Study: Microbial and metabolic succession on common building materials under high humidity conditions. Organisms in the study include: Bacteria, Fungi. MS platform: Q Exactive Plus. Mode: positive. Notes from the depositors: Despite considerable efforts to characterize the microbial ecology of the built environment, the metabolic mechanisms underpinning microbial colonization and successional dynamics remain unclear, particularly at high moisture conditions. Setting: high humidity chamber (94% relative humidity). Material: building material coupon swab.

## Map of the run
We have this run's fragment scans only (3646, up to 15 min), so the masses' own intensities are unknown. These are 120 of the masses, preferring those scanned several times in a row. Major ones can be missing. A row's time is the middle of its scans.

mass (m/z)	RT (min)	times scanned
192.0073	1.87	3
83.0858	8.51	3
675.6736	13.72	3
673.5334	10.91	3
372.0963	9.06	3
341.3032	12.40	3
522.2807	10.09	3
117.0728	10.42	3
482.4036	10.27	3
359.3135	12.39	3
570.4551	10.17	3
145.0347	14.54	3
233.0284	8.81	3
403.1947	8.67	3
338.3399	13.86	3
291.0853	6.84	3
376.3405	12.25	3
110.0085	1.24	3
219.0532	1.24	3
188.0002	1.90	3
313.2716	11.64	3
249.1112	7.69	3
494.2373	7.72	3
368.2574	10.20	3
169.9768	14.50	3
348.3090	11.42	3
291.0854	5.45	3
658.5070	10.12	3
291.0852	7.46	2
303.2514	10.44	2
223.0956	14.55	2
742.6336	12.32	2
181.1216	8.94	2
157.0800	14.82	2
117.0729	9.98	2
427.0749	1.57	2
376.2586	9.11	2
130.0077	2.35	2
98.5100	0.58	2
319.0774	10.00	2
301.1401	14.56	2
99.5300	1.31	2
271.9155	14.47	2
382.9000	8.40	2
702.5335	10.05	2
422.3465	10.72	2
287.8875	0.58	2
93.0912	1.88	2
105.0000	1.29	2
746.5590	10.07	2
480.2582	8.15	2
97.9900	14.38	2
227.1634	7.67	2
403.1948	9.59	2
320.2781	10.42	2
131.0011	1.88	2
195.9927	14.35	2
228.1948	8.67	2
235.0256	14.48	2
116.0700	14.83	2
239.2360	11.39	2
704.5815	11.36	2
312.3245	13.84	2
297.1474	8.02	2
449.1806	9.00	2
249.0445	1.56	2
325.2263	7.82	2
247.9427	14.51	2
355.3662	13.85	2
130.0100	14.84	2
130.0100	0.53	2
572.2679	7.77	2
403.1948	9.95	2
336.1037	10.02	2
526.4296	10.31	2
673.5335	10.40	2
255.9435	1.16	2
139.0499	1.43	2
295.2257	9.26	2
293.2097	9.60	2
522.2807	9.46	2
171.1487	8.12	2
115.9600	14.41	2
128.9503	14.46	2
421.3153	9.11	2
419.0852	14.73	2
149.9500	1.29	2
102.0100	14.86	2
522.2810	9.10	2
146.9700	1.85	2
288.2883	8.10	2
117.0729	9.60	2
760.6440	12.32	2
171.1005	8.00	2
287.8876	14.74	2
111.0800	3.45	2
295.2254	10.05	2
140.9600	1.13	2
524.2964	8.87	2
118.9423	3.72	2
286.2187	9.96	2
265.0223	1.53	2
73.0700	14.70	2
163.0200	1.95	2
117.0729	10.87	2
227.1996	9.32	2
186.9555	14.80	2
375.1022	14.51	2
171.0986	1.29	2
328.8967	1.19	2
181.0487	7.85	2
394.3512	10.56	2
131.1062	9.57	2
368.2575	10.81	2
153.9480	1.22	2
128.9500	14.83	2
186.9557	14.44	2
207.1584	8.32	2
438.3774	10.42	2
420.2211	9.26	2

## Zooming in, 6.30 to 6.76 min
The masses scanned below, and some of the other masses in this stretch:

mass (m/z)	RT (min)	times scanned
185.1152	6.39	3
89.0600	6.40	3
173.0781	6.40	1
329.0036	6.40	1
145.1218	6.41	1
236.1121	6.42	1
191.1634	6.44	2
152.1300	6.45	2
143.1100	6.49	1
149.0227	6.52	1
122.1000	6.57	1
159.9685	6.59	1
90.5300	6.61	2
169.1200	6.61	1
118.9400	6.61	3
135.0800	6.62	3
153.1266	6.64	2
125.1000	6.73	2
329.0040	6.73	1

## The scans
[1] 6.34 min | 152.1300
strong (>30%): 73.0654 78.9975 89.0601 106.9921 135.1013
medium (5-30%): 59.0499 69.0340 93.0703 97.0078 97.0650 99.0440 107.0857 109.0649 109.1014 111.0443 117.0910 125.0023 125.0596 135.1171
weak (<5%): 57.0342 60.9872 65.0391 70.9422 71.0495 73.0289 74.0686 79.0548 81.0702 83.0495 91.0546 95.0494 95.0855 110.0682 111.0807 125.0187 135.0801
Fragments with one fitting formula: 109.1014 C8H13+, 107.0857 C8H11+, 93.0703 C7H9+.

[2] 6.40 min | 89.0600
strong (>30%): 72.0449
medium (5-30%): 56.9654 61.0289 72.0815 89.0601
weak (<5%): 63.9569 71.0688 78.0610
The ion is C4H9O2+. A better scan would help confirm this. Some main peaks are unassigned, so the spectrum may be mixed.

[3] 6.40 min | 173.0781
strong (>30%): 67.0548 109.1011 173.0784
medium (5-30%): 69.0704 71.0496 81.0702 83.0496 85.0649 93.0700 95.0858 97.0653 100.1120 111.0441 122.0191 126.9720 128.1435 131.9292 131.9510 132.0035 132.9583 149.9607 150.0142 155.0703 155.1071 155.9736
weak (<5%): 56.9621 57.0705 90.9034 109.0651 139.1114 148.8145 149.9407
Ion formula probably C6H14NaO4+. Another ion of the same compound would help confirm this.

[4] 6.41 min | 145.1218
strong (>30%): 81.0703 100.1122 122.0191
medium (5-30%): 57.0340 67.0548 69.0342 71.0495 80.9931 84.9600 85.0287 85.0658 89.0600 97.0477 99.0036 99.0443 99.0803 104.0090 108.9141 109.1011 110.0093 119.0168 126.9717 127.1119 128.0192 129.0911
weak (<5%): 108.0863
C8H17O2+; most likely C8H16O2 as [M+H]+. No structure assigned. Some main peaks are unassigned, so the spectrum may be mixed.

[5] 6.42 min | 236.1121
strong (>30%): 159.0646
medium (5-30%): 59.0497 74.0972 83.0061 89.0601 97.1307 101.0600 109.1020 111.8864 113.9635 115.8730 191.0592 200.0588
Tentatively triacetin, CC(=O)OCC(COC(C)=O)OC(C)=O (C9H14O6, [M+NH4]+). (p = 0.55).
Assigned peaks: 59.0497 = C3H7O+ | 89.0601 = C4H9O2+ | 101.0600 = C5H9O2+ | 109.1020 = C8H13+ | 159.0646 = C7H11O4+ (loss of C2H7NO2)
Structure candidates for C9H14O6 [M+NH4]+, most likely first: 55% triacetin, CC(=O)OCC(COC(C)=O)OC(C)=O | 7% 1,1-diacetyloxypropan-2-yl acetate, CC(=O)OC(C)C(OC(C)=O)OC(C)=O | 38% not listed

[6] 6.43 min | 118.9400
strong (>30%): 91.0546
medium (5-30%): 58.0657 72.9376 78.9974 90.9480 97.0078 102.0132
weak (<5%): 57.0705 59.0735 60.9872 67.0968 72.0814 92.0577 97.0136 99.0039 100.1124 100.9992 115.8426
No confident match or formula.

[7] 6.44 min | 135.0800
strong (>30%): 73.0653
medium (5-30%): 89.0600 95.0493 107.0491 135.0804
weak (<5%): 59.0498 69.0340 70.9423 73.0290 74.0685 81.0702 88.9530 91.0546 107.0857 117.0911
The ion is C9H11O+.

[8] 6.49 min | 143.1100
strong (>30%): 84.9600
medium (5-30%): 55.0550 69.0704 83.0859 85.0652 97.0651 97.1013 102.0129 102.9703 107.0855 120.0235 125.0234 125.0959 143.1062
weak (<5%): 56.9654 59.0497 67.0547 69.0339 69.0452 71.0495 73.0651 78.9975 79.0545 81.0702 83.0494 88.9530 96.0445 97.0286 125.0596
Not annotated.

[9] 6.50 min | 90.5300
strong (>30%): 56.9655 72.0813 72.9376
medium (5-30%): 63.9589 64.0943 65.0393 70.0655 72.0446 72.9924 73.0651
Not annotated.

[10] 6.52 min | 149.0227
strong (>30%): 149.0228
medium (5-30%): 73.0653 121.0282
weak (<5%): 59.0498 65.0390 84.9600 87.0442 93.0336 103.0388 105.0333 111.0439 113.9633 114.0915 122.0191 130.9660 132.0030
The ion is C8H5O3+. Possibly formed in the source.

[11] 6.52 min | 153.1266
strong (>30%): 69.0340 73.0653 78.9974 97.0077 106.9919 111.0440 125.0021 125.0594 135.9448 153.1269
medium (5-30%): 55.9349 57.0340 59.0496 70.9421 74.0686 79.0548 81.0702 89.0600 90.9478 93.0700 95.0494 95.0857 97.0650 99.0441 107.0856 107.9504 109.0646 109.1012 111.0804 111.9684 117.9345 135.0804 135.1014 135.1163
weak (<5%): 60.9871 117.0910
C10H17O+; most likely C10H16O as [M+H]+. No structure assigned. Some main peaks are unassigned, so the spectrum may be mixed.

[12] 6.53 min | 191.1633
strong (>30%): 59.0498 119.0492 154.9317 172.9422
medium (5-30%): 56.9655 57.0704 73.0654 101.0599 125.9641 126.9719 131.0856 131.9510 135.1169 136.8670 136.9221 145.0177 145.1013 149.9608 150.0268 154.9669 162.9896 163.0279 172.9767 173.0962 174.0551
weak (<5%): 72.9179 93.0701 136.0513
Ion formula probably C10H23O3+. Some main peaks are unassigned, so the spectrum may be mixed.

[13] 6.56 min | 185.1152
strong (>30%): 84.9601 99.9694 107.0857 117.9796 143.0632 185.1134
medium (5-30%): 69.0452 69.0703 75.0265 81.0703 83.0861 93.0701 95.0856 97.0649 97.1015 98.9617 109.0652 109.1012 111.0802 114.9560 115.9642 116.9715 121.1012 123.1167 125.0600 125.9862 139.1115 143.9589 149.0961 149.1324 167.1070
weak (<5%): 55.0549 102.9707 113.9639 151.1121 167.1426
Fragments with one fitting formula: 125.0600 C7H9O2+, 123.1167 C9H15+, 109.1012 C8H13+, 109.0652 C7H9O+.

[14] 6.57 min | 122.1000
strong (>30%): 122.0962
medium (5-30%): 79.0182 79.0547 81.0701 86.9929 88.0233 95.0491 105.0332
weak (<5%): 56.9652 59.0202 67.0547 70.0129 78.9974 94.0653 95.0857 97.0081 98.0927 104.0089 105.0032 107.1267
Unknown.

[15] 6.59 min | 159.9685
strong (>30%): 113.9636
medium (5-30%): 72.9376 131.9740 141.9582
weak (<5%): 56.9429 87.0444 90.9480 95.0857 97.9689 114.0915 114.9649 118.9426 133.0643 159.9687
Likely inorganic or metal-containing ion. (p = 0.80)

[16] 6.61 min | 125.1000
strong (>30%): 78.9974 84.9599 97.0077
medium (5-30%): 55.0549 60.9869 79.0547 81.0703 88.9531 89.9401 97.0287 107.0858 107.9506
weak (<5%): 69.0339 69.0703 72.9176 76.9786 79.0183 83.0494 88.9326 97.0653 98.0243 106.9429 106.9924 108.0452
Unassigned.

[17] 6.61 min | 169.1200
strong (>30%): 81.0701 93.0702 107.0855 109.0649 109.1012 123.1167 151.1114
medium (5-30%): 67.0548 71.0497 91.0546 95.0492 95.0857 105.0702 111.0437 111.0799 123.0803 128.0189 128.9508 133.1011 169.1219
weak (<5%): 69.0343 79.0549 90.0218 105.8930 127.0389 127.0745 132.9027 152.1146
C10H17O2+; most likely C10H16O2 as [M+H]+. No structure assigned. (p = 0.85).
Assigned peaks: 67.0548 = C5H7+ | 69.0343 = C4H5O+ | 71.0497 = C4H7O+ (loss of C6H10O) | 79.0549 = C6H7+ (loss of C4H10O2) | 81.0701 = C6H9+ (loss of C4H8O2) | 91.0546 = C7H7+ | 93.0702 = C7H9+ (loss of C3H8O2) | 95.0492 = C6H7O+ (loss of C4H10O) | 95.0857 = C7H11+ (loss of C3H6O2) | 105.0702 = C8H9+ | 107.0855 = C8H11+ (loss of C2H6O2) | 109.0649 = C7H9O+ (loss of C3H8O) | 109.1012 = C8H13+ (loss of C2H4O2) | 111.0437 = C6H7O2+ (loss of C4H10) | 111.0799 = C7H11O+ (loss of C3H6O) | 123.0803 = C8H11O+ (loss of C2H6O) | 123.1167 = C9H15+ (loss of CH2O2) | 127.0745 = C7H11O2+ (loss of C3H6) | 133.1011 = C10H13+ (loss of 2 H2O) | 151.1114 = C10H15O+ (loss of H2O) | 169.1219 = precursor

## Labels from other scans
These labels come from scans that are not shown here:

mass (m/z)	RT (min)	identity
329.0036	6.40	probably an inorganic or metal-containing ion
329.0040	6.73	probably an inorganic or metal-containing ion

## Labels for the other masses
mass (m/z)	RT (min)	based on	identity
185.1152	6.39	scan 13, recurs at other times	unknown (perhaps background, or a peak's tail)
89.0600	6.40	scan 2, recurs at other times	probably C4H9O2+ (the spectrum may be mixed) (perhaps background, or a peak's tail)
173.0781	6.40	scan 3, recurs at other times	tentatively C6H14NaO4+ (perhaps background, or a peak's tail)
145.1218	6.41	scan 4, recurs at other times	probably C8H16O2 [M+H]+ (the spectrum may be mixed) (perhaps background, or a peak's tail)
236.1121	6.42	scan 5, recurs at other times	tentatively triacetin, C9H14O6 [M+NH4]+ (perhaps background, or a peak's tail)
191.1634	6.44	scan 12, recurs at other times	tentatively C10H23O3+ (the spectrum may be mixed) (perhaps background, or a peak's tail)
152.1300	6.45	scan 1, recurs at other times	unknown (perhaps background, or a peak's tail)
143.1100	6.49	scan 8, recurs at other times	unknown (perhaps background, or a peak's tail)
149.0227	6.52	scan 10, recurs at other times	probably C8H5O3+ (perhaps background, or a peak's tail)
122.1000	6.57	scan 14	unknown
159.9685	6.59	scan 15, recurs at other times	probably an inorganic or metal-containing ion (perhaps background, or a peak's tail)
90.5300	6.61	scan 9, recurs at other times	unknown (perhaps background, or a peak's tail)
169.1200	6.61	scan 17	probably C10H16O2 [M+H]+
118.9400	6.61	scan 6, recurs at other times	unknown (perhaps background, or a peak's tail)
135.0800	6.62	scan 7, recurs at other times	probably C9H11O+ (perhaps background, or a peak's tail)
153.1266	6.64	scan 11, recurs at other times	probably C10H16O [M+H]+ (the spectrum may be mixed) (perhaps background, or a peak's tail)
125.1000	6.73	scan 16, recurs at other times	unknown (perhaps background, or a peak's tail)